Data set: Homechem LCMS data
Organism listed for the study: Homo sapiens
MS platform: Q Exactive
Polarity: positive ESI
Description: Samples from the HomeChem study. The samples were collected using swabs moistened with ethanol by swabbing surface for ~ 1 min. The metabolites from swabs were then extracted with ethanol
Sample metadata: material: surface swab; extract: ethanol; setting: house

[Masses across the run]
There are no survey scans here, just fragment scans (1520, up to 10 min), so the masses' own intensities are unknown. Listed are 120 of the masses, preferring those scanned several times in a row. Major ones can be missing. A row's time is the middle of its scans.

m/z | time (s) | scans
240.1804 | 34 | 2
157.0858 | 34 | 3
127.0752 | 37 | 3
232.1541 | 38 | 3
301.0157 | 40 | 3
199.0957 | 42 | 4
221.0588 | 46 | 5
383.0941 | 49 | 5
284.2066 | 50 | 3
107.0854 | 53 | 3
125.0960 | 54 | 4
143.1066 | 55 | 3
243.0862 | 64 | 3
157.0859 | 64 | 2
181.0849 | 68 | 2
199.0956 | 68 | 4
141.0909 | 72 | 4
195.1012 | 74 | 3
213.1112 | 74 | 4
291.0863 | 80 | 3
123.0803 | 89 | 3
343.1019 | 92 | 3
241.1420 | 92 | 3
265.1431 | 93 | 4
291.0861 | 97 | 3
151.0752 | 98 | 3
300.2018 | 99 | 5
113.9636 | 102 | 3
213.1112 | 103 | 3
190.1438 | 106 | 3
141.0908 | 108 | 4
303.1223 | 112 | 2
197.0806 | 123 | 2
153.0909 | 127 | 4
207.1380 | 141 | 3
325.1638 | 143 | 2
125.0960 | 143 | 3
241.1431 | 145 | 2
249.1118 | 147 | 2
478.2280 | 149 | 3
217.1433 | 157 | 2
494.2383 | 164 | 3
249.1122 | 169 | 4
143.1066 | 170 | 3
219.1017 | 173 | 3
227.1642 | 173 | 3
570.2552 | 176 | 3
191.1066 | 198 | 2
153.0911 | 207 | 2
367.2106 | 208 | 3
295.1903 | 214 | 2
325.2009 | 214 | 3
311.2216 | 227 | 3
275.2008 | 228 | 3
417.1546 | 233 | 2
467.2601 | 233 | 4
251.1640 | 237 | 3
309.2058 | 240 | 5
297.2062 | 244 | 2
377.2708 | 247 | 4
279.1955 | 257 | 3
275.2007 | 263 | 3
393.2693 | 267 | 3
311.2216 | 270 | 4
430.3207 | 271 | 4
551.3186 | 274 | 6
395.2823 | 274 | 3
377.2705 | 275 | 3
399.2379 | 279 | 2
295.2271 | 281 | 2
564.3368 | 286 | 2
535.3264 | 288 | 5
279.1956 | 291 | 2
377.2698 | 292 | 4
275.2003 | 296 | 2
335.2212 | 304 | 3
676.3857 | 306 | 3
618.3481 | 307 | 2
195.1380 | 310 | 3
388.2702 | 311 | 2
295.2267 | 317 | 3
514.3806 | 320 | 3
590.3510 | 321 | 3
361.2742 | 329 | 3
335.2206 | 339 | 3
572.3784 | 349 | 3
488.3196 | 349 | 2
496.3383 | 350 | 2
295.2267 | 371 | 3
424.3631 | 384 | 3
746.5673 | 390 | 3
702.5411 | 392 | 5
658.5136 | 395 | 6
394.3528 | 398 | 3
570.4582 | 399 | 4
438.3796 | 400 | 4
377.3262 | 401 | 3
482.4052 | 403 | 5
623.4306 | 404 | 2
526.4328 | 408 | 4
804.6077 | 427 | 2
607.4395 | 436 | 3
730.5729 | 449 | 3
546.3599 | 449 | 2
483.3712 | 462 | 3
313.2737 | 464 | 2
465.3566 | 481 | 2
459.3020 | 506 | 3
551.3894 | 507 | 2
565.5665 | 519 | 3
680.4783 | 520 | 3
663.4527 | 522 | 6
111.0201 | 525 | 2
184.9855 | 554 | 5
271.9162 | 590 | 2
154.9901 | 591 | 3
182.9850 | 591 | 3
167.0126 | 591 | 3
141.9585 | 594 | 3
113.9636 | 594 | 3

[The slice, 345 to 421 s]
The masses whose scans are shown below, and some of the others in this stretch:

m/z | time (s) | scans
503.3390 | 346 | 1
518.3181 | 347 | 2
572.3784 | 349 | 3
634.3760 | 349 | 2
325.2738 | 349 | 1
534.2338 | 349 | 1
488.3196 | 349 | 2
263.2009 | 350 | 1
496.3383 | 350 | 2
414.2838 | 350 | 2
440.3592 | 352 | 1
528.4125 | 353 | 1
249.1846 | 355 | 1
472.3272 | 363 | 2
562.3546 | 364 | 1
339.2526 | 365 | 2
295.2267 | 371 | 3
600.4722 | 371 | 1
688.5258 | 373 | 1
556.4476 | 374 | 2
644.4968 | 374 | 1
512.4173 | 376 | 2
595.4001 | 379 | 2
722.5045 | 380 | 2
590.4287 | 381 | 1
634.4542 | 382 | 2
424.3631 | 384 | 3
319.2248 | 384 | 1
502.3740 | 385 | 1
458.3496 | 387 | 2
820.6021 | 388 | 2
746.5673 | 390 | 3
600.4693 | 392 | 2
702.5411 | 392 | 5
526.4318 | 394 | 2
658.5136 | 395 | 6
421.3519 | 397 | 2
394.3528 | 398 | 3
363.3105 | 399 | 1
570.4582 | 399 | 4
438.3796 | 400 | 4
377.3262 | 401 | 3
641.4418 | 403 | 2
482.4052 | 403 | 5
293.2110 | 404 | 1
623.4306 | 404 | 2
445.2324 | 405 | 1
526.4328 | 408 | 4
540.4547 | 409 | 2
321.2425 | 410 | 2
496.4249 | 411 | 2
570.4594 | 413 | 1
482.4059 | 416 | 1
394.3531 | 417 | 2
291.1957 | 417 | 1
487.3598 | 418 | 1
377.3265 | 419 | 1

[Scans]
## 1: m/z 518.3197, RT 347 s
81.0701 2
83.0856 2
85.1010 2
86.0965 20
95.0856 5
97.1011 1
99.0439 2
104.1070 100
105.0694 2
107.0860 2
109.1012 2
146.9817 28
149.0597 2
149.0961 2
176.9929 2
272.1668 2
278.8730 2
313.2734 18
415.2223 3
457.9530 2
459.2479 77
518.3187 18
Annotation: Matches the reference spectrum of LPC 16:0: C24H50NO7P, ion [M+Na]+. Branching and the place of the chain on the backbone are not determined. Belongs to lysophosphatidylcholine.
Fragment ions:
  m/z 81.0701 C6H9+
  m/z 83.0856 C6H11+
  m/z 85.1010 C6H13+
  m/z 86.0965 C5H12N+
  m/z 95.0856 C7H11+
  m/z 104.1070 C5H14NO+
  m/z 109.1012 C8H13+
  m/z 146.9817 C2H5NaO4P+
  m/z 176.9929 C3H7NaO5P+
  m/z 313.2734 C19H37O3+
  m/z 415.2223 C19H37NaO6P+
  m/z 459.2479 C21H41NaO7P+
  m/z 518.3187 precursor

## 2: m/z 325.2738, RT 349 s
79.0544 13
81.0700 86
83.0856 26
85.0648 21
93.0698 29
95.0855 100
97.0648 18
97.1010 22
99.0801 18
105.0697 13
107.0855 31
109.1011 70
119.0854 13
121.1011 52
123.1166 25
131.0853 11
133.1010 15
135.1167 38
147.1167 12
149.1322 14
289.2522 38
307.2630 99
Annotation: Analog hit: FA 20:2 | [M+H]+ | delta +15.9949 | +O. 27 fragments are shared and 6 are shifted. That gives C20H36O3 ([M+H]+). Suggests an extra oxygen (hydroxylated or oxidized form). The link is tentative.
Fragment ions:
  m/z 79.0544 C6H7+
  m/z 81.0700 C6H9+
  m/z 83.0856 C6H11+
  m/z 85.0648 C5H9O+
  m/z 93.0698 C7H9+
  m/z 95.0855 C7H11+
  m/z 97.0648 C6H9O+
  m/z 97.1010 C7H13+
  m/z 99.0801 C6H11O+
  m/z 105.0697 C8H9+
  m/z 107.0855 C8H11+
  m/z 109.1011 C8H13+
  m/z 119.0854 C9H11+
  m/z 123.1166 C9H15+
  m/z 133.1010 C10H13+
  m/z 135.1167 C10H15+
  m/z 147.1167 C11H15+
  m/z 149.1322 C11H17+
  m/z 289.2522 C20H33O+
  m/z 307.2630 C20H35O2+

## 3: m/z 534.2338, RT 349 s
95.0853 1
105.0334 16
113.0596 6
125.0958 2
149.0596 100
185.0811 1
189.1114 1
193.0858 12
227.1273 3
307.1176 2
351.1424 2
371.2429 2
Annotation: Ion C27H36NO10+, likely [M+NH4]+ of C27H32O10; structure open. Likely class: Benzene and substituted derivatives.
Fragment ions:
  m/z 105.0334 C7H5O+
  m/z 113.0596 C6H9O2+
  m/z 149.0596 C9H9O2+
  m/z 193.0858 C11H13O3+
Chance of each structure for C27H32O10 [M+NH4]+:
  O=C(CCCC(=O)OCCOCCOC(=O)c1ccccc1)OCCOCCOC(=O)c1ccccc1 (in silico): 0.17
  CC(CC(=O)OCCOCCOC(=O)c1ccccc1)C(=O)OCCOCCOC(=O)c1ccccc1 (in silico): 0.03
  other: 0.80

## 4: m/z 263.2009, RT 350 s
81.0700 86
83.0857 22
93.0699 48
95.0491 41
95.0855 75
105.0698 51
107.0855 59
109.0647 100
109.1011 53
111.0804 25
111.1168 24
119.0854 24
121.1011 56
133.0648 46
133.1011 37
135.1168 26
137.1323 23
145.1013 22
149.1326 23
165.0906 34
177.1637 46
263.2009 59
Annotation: Ion formula C17H27O2+; adduct and structure open.
Fragment ions:
  m/z 81.0700 C6H9+
  m/z 83.0857 C6H11+
  m/z 93.0699 C7H9+
  m/z 95.0491 C6H7O+
  m/z 95.0855 C7H11+
  m/z 105.0698 C8H9+
  m/z 107.0855 C8H11+
  m/z 109.0647 C7H9O+
  m/z 109.1011 C8H13+
  m/z 111.0804 C7H11O+
  m/z 111.1168 C8H15+
  m/z 119.0854 C9H11+
  m/z 133.0648 C9H9O+
  m/z 133.1011 C10H13+
  m/z 135.1168 C10H15+
  m/z 137.1323 C10H17+
  m/z 145.1013 C11H13+
  m/z 149.1326 C11H17+
  m/z 165.0906 C10H13O2+
  m/z 177.1637 C13H21+
  m/z 263.2009 precursor

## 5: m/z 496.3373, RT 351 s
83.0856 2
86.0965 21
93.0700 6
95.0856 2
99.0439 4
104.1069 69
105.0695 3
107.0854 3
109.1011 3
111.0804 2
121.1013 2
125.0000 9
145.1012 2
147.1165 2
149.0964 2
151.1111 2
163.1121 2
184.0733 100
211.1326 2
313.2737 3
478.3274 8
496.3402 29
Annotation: LPC 16:0, C24H50NO7P, [M+H]+; lysophosphatidylcholine by its class-specific fragments.
Fragment ions:
  m/z 86.0965 C5H12N+
  m/z 93.0700 C7H9+
  m/z 104.1069 C5H14NO+
  m/z 125.0000 C2H6O4P+
  m/z 184.0733 C5H15NO4P+
  m/z 478.3274 C24H49NO6P+
  m/z 496.3402 precursor

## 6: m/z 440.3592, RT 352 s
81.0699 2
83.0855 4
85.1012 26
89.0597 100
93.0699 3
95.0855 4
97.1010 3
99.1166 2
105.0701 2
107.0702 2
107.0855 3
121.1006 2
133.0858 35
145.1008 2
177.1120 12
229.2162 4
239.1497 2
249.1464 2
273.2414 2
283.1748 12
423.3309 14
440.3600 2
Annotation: Ion C22H50NO7+, likely [M+NH4]+ of C22H46O7; structure open. Likely class: Organooxygen compounds.
Fragment ions:
  m/z 83.0855 C6H11+
  m/z 85.1012 C6H13+
  m/z 89.0597 C4H9O2+
  m/z 95.0855 C7H11+
  m/z 133.0858 C6H13O3+
  m/z 177.1120 C8H17O4+
  m/z 229.2162 C14H29O2+
  m/z 283.1748 C12H27O7+
  m/z 423.3309 C22H47O7+
  m/z 440.3600 precursor
Chance of each structure for C22H46O7 [M+NH4]+:
  CCCCCCCCCCOCCOCCOCCOCCOCCOCCO: 0.45
  CC(C)CCCCCCCOCCOCCOCCOCCOCCOCCO: 0.06
  other: 0.49

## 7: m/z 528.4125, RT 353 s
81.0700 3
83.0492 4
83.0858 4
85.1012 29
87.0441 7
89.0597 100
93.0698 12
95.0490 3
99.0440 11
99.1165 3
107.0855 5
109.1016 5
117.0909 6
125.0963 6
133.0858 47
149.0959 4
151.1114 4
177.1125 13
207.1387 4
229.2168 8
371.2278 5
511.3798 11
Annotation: Ion C26H58NO9+, likely [M+NH4]+ of C26H54O9; structure open. Likely class: Organooxygen compounds.
Fragment ions:
  m/z 83.0492 C5H7O+
  m/z 85.1012 C6H13+
  m/z 87.0441 C4H7O2+
  m/z 89.0597 C4H9O2+
  m/z 93.0698 C7H9+
  m/z 99.0440 C5H7O2+
  m/z 107.0855 C8H11+
  m/z 109.1016 C8H13+
  m/z 117.0909 C6H13O2+
  m/z 133.0858 C6H13O3+
  m/z 149.0959 C10H13O+
  m/z 177.1125 C8H17O4+
  m/z 207.1387 C13H19O2+
  m/z 229.2168 C14H29O2+
  m/z 371.2278 C16H35O9+
Chance of each structure for C26H54O9 [M+NH4]+:
  CCCCCCCCCCOCCOCCOCCOCCOCCOCCOCCOCCO: 0.46
  CC(C)CCCCCCCOCCOCCOCCOCCOCCOCCOCCOCCO: 0.05
  other: 0.49

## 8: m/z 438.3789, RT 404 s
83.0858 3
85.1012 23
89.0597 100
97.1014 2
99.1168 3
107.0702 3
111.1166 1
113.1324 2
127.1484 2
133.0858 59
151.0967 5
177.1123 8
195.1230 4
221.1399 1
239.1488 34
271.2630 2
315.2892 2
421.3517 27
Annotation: Ion C23H52NO6+, likely [M+NH4]+ of C23H48O6; structure open. Likely class: Organooxygen compounds.
Fragment ions:
  m/z 85.1012 C6H13+
  m/z 151.0967 C6H15O4+
  m/z 239.1488 C10H23O6+
  m/z 421.3517 C23H49O6+

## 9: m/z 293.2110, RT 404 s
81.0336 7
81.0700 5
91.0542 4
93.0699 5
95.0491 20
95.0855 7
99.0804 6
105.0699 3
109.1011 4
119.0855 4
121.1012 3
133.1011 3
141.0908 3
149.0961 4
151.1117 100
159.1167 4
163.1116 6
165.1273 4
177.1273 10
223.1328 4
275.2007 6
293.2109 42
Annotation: Ion formula C18H29O3+; adduct and structure open.
Fragment ions:
  m/z 81.0336 C5H5O+
  m/z 81.0700 C6H9+
  m/z 93.0699 C7H9+
  m/z 95.0491 C6H7O+
  m/z 95.0855 C7H11+
  m/z 99.0804 C6H11O+
  m/z 119.0855 C9H11+
  m/z 151.1117 C10H15O+
  m/z 163.1116 C11H15O+
  m/z 177.1273 C12H17O+
  m/z 275.2007 C18H27O2+
  m/z 293.2109 precursor

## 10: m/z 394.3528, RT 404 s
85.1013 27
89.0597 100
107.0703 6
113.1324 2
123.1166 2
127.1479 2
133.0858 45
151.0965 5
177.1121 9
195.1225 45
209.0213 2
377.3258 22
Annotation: Ion C21H48NO5+, likely [M+NH4]+ of C21H44O5; structure open. Likely class: Organooxygen compounds.
Fragment ions:
  m/z 85.1013 C6H13+
  m/z 107.0703 C4H11O3+
  m/z 151.0965 C6H15O4+
  m/z 195.1225 C8H19O5+
  m/z 377.3258 C21H45O5+
Chance of each structure for C21H44O5 [M+NH4]+:
  2-[2-[2-(2-tridecoxyethoxy)ethoxy]ethoxy]ethanol, CCCCCCCCCCCCCOCCOCCOCCOCCO: 0.13
  2-[2-[2-(2-tridecan-7-yloxyethoxy)ethoxy]ethoxy]ethanol, CCCCCCC(CCCCCC)OCCOCCOCCOCCO: 0.06
  CCCCCCCCCCCC(C)OCCOCCOCCOCCO (in silico): 0.04
  other: 0.77

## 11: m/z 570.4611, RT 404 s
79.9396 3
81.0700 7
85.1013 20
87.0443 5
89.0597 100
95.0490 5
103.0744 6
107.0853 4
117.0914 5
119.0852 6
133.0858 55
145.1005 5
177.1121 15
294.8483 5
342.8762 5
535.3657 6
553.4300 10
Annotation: Ion C29H64NO9+, likely [M+NH4]+ of C29H60O9; structure open. Likely class: Organooxygen compounds.
Fragment ions:
  m/z 81.0700 C6H9+
  m/z 85.1013 C6H13+
  m/z 87.0443 C4H7O2+
  m/z 89.0597 C4H9O2+
  m/z 95.0490 C6H7O+
  m/z 103.0744 C5H11O2+
  m/z 107.0853 C8H11+
  m/z 117.0914 C6H13O2+
  m/z 119.0852 C9H11+
  m/z 133.0858 C6H13O3+
  m/z 145.1005 C11H13+
  m/z 177.1121 C8H17O4+
  m/z 553.4300 C29H61O9+

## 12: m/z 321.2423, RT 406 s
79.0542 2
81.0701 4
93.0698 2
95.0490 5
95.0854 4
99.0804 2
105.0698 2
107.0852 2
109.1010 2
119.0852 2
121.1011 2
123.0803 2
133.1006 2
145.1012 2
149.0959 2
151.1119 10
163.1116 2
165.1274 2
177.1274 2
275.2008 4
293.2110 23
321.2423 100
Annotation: Ion formula C20H33O3+; adduct and structure open.
Fragment ions:
  m/z 79.0542 C6H7+
  m/z 81.0701 C6H9+
  m/z 93.0698 C7H9+
  m/z 95.0490 C6H7O+
  m/z 95.0854 C7H11+
  m/z 99.0804 C6H11O+
  m/z 105.0698 C8H9+
  m/z 107.0852 C8H11+
  m/z 109.1010 C8H13+
  m/z 119.0852 C9H11+
  m/z 123.0803 C8H11O+
  m/z 133.1006 C10H13+
  m/z 145.1012 C11H13+
  m/z 149.0959 C10H13O+
  m/z 151.1119 C10H15O+
  m/z 163.1116 C11H15O+
  m/z 165.1274 C11H17O+
  m/z 177.1274 C12H17O+
  m/z 275.2008 C18H27O2+
  m/z 293.2110 C18H29O3+
  m/z 321.2423 precursor

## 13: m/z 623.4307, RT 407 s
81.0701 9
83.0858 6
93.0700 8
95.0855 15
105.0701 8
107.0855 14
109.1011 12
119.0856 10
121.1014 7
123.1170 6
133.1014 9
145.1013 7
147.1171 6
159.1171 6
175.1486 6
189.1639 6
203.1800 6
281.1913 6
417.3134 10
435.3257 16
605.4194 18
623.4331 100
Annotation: Ion formula C39H59O6+; adduct and structure open.
Fragment ions:
  m/z 81.0701 C6H9+
  m/z 83.0858 C6H11+
  m/z 93.0700 C7H9+
  m/z 95.0855 C7H11+
  m/z 105.0701 C8H9+
  m/z 107.0855 C8H11+
  m/z 109.1011 C8H13+
  m/z 119.0856 C9H11+
  m/z 123.1170 C9H15+
  m/z 133.1014 C10H13+
  m/z 145.1013 C11H13+
  m/z 147.1171 C11H15+
  m/z 159.1171 C12H15+
  m/z 175.1486 C13H19+
  m/z 189.1639 C14H21+
  m/z 203.1800 C15H23+
  m/z 281.1913 C20H25O+
  m/z 417.3134 C30H41O+
  m/z 435.3257 C30H43O2+
  m/z 605.4194 C39H57O5+
  m/z 623.4331 precursor

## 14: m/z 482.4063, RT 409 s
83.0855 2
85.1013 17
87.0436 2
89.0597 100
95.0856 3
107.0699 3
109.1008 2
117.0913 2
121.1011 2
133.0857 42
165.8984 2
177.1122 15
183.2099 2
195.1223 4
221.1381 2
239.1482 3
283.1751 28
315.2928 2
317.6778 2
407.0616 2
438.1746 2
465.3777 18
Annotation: Ion C25H56NO7+, likely [M+NH4]+ of C25H52O7; structure open. Likely class: Organooxygen compounds.
Fragment ions:
  m/z 85.1013 C6H13+
  m/z 283.1751 C12H27O7+
  m/z 465.3777 C25H53O7+

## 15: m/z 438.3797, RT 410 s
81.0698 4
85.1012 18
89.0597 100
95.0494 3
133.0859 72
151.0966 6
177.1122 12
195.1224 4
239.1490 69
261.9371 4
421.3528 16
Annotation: Ion C23H52NO6+, likely [M+NH4]+ of C23H48O6; structure open. Likely class: Organooxygen compounds.
Fragment ions:
  m/z 81.0698 C6H9+
  m/z 85.1012 C6H13+
  m/z 151.0966 C6H15O4+
  m/z 195.1224 C8H19O5+
  m/z 239.1490 C10H23O6+
  m/z 421.3528 C23H49O6+

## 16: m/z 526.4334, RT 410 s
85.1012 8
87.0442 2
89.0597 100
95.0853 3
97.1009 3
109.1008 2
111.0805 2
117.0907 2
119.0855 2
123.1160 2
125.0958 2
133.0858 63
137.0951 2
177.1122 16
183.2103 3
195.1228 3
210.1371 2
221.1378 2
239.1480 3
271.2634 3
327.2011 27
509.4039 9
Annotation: Ion C27H60NO8+, likely [M+NH4]+ of C27H56O8; structure open. Likely class: Organooxygen compounds.
Fragment ions:
  m/z 85.1012 C6H13+
  m/z 327.2011 C14H31O8+
  m/z 509.4039 C27H57O8+
Chance of each structure for C27H56O8 [M+NH4]+:
  CCCCCCCCCCCCCOCCOCCOCCOCCOCCOCCOCCO: 0.19
  CCCCCCCCCCCC(C)OCCOCCOCCOCCOCCOCCOCCO (in silico): 0.10
  other: 0.71

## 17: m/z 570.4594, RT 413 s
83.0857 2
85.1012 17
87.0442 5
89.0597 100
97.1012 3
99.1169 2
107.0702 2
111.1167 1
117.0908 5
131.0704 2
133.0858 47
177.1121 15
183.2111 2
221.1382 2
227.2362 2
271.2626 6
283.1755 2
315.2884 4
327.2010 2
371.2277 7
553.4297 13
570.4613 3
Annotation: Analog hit: Polidocanol | CCCCCCCCCCCCOCCOCCOCCOCCOCCOCCOCCOCCOCCO | [M+NH4]+ | delta -30.0106 | -CH2O. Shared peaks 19, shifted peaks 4. Ion C29H64NO9+, neutral C29H60O9. The scaffold is a hypothesis.
Fragment ions:
  m/z 83.0857 C6H11+
  m/z 85.1012 C6H13+
  m/z 87.0442 C4H7O2+
  m/z 89.0597 C4H9O2+
  m/z 97.1012 C7H13+
  m/z 99.1169 C7H15+
  m/z 107.0702 C4H11O3+
  m/z 111.1167 C8H15+
  m/z 117.0908 C6H13O2+
  m/z 131.0704 C6H11O3+
  m/z 133.0858 C6H13O3+
  m/z 177.1121 C8H17O4+
  m/z 183.2111 C13H27+
  m/z 221.1382 C10H21O5+
  m/z 227.2362 C15H31O+
  m/z 271.2626 C17H35O2+
  m/z 283.1755 C12H27O7+
  m/z 327.2010 C14H31O8+
  m/z 371.2277 C16H35O9+
  m/z 553.4297 C29H61O9+
  m/z 570.4613 precursor

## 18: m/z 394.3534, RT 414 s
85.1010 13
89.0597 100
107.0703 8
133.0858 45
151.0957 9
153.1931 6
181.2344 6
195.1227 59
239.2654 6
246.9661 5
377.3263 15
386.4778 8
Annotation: Ion C21H48NO5+, likely [M+NH4]+ of C21H44O5; structure open. Likely class: Organooxygen compounds.
Fragment ions:
  m/z 85.1010 C6H13+
  m/z 107.0703 C4H11O3+
  m/z 151.0957 C6H15O4+
  m/z 195.1227 C8H19O5+
  m/z 377.3263 C21H45O5+
Chance of each structure for C21H44O5 [M+NH4]+:
  2-[2-[2-(2-tridecoxyethoxy)ethoxy]ethoxy]ethanol, CCCCCCCCCCCCCOCCOCCOCCOCCO: 0.13
  2-[2-[2-(2-tridecan-7-yloxyethoxy)ethoxy]ethoxy]ethanol, CCCCCCC(CCCCCC)OCCOCCOCCOCCO: 0.06
  CCCCCCCCCCCC(C)OCCOCCOCCOCCO (in silico): 0.04
  other: 0.77

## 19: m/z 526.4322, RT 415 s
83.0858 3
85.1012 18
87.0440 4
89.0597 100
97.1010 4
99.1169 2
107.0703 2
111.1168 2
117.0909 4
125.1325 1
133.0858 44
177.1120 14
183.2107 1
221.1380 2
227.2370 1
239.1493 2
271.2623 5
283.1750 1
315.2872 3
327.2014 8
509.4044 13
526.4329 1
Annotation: Ion C27H60NO8+, likely [M+NH4]+ of C27H56O8; structure open. Likely class: Organooxygen compounds.
Fragment ions:
  m/z 85.1012 C6H13+
  m/z 97.1010 C7H13+
  m/z 271.2623 C17H35O2+
  m/z 327.2014 C14H31O8+
  m/z 509.4044 C27H57O8+
  m/z 526.4329 precursor
Chance of each structure for C27H56O8 [M+NH4]+:
  CCCCCCCCCCCCCOCCOCCOCCOCCOCCOCCOCCO: 0.19
  CCCCCCCCCCCC(C)OCCOCCOCCOCCOCCOCCOCCO (in silico): 0.10
  other: 0.71

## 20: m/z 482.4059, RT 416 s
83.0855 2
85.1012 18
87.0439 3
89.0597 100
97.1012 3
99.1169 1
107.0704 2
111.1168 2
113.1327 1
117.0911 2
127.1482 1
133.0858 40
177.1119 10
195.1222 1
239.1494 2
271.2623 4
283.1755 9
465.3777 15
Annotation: Ion C25H56NO7+, likely [M+NH4]+ of C25H52O7; structure open. Likely class: Organooxygen compounds.
Fragment ions:
  m/z 85.1012 C6H13+
  m/z 283.1755 C12H27O7+
  m/z 465.3777 C25H53O7+

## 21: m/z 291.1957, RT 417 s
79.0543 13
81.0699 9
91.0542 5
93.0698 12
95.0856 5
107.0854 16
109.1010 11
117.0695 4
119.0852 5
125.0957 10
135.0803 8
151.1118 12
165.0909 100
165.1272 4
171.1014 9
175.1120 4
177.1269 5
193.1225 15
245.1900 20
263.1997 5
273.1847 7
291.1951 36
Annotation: Ion formula C18H27O3+; adduct and structure open.
Fragment ions:
  m/z 79.0543 C6H7+
  m/z 81.0699 C6H9+
  m/z 91.0542 C7H7+
  m/z 93.0698 C7H9+
  m/z 95.0856 C7H11+
  m/z 107.0854 C8H11+
  m/z 109.1010 C8H13+
  m/z 117.0695 C9H9+
  m/z 119.0852 C9H11+
  m/z 151.1118 C10H15O+
  m/z 165.0909 C10H13O2+
  m/z 165.1272 C11H17O+
  m/z 171.1014 C9H15O3+
  m/z 175.1120 C12H15O+
  m/z 177.1269 C12H17O+
  m/z 193.1225 C12H17O2+
  m/z 245.1900 C17H25O+
  m/z 263.1997 C17H27O2+
  m/z 273.1847 C18H25O2+
  m/z 291.1951 precursor

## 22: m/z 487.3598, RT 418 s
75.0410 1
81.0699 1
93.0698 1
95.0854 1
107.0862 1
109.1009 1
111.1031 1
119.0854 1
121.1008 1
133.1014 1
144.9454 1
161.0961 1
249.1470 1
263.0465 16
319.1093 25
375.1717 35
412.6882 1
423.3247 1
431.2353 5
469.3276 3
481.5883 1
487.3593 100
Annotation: Appears at about the same time as scan 20, and together they fit one molecule, C25H52O7, as [M+NH4]+ there and [M+Na]+ here. That would make the ion C25H52NaO7+.

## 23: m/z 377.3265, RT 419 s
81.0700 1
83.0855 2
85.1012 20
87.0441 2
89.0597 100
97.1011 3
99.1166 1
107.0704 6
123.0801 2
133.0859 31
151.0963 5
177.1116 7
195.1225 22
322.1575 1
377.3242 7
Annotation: Elutes with scan 18, and together they fit one molecule, C21H44O5, as [M+NH4]+ there and [M+H]+ here. That would make the ion C21H45O5+.
Fragment ions:
  m/z 85.1012 C6H13+
  m/z 107.0704 C4H11O3+
  m/z 151.0963 C6H15O4+
  m/z 195.1225 C8H19O5+
  m/z 377.3242 precursor

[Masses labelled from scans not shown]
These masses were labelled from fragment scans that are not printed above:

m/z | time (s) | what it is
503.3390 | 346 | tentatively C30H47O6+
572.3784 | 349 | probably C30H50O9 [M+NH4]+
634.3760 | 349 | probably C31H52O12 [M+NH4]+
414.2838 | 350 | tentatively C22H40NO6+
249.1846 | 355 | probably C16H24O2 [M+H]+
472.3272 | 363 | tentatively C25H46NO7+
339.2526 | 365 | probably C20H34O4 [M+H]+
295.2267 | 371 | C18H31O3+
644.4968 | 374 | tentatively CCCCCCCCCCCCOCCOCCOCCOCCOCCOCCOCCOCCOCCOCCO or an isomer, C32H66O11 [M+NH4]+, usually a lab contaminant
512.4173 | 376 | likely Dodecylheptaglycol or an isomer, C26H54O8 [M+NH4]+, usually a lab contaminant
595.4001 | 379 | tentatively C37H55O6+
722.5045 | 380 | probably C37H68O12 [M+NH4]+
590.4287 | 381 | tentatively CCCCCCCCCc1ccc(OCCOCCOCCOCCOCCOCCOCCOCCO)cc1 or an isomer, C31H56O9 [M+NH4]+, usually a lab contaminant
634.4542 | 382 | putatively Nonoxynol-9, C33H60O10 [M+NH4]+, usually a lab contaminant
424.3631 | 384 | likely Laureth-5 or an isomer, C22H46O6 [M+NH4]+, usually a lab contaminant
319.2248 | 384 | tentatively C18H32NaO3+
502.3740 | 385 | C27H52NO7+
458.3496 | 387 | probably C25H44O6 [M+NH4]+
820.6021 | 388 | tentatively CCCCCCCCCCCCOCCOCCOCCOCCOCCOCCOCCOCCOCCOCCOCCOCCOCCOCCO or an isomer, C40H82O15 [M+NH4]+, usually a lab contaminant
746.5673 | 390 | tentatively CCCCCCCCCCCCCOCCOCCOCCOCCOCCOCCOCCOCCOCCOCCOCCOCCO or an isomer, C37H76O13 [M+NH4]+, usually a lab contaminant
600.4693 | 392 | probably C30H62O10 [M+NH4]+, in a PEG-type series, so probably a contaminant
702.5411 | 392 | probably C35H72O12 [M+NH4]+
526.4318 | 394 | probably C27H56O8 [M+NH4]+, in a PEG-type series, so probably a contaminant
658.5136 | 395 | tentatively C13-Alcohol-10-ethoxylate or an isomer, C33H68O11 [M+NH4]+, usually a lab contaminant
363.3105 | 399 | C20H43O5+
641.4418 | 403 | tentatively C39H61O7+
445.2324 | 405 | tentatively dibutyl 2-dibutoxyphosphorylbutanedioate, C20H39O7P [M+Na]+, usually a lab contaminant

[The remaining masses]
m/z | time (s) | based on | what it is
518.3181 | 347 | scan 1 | putatively LPC 16:0, C24H50NO7P [M+Na]+
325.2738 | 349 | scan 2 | probably C20H36O3 [M+H]+
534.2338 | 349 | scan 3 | probably C27H32O10 [M+NH4]+
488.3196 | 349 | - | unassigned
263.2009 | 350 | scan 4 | C17H27O2+
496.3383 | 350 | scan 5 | LPC 16:0, C24H50NO7P [M+H]+
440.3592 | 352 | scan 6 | probably C22H46O7 [M+NH4]+
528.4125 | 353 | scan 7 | probably C26H54O9 [M+NH4]+
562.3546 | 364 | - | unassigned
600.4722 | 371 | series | probably a PEG-type polymer or detergent, one of a series 44.026 Da apart in neutral mass
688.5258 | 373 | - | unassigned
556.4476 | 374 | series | probably a PEG-type polymer or detergent, one of a series 44.026 Da apart in neutral mass
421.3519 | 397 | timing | probably [M+H]+ of the molecule that gives 438.3796 (C23H48O6), in a PEG-type series, so probably a contaminant
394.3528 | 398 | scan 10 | probably C21H44O5 [M+NH4]+, in a PEG-type series, so probably a contaminant
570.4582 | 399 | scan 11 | probably C29H60O9 [M+NH4]+, in a PEG-type series, so probably a contaminant
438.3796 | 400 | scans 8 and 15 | probably C23H48O6 [M+NH4]+, in a PEG-type series, so probably a contaminant
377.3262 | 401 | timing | probably [M+H]+ of the molecule that gives 394.3528 (C21H44O5), in a PEG-type series, so probably a contaminant
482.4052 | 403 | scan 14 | probably C25H52O7 [M+NH4]+, in a PEG-type series, so probably a contaminant
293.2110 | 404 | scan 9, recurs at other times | C18H29O3+ (perhaps background, or a peak's tail)
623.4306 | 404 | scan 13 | C39H59O6+
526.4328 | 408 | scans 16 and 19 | probably C27H56O8 [M+NH4]+, in a PEG-type series, so probably a contaminant
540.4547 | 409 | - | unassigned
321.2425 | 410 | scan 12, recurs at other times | C20H33O3+ (perhaps background, or a peak's tail)
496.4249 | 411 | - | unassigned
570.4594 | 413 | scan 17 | probably C29H60O9 [M+NH4]+, in a PEG-type series, so probably a contaminant
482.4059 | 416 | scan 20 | probably C25H52O7 [M+NH4]+, in a PEG-type series, so probably a contaminant
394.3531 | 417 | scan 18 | probably C21H44O5 [M+NH4]+, in a PEG-type series, so probably a contaminant
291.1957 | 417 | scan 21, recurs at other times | C18H27O3+ (perhaps background, or a peak's tail)
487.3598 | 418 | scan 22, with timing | probably [M+Na]+ of the molecule that gives 482.4059 (C25H52O7), in a PEG-type series, so probably a contaminant
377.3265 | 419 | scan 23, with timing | probably [M+H]+ of the molecule that gives 394.3531 (C21H44O5), in a PEG-type series, so probably a contaminant

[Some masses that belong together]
- At 398 s, 2 masses probably come from one molecule, C21H44O5, in a PEG-type series, so probably a contaminant: 394.3528 [M+NH4]+ and 377.3262 [M+H]+.
- At 400 s, 2 masses probably come from one molecule, C23H48O6, in a PEG-type series, so probably a contaminant: 438.3796 [M+NH4]+ and 421.3519 [M+H]+.
- At 416 s, 2 masses probably come from one molecule, C25H52O7, in a PEG-type series, so probably a contaminant: 482.4059 [M+NH4]+ and 487.3598 [M+Na]+.
- At 417 s, 2 masses probably come from one molecule, C21H44O5, in a PEG-type series, so probably a contaminant: 394.3531 [M+NH4]+ and 377.3265 [M+H]+.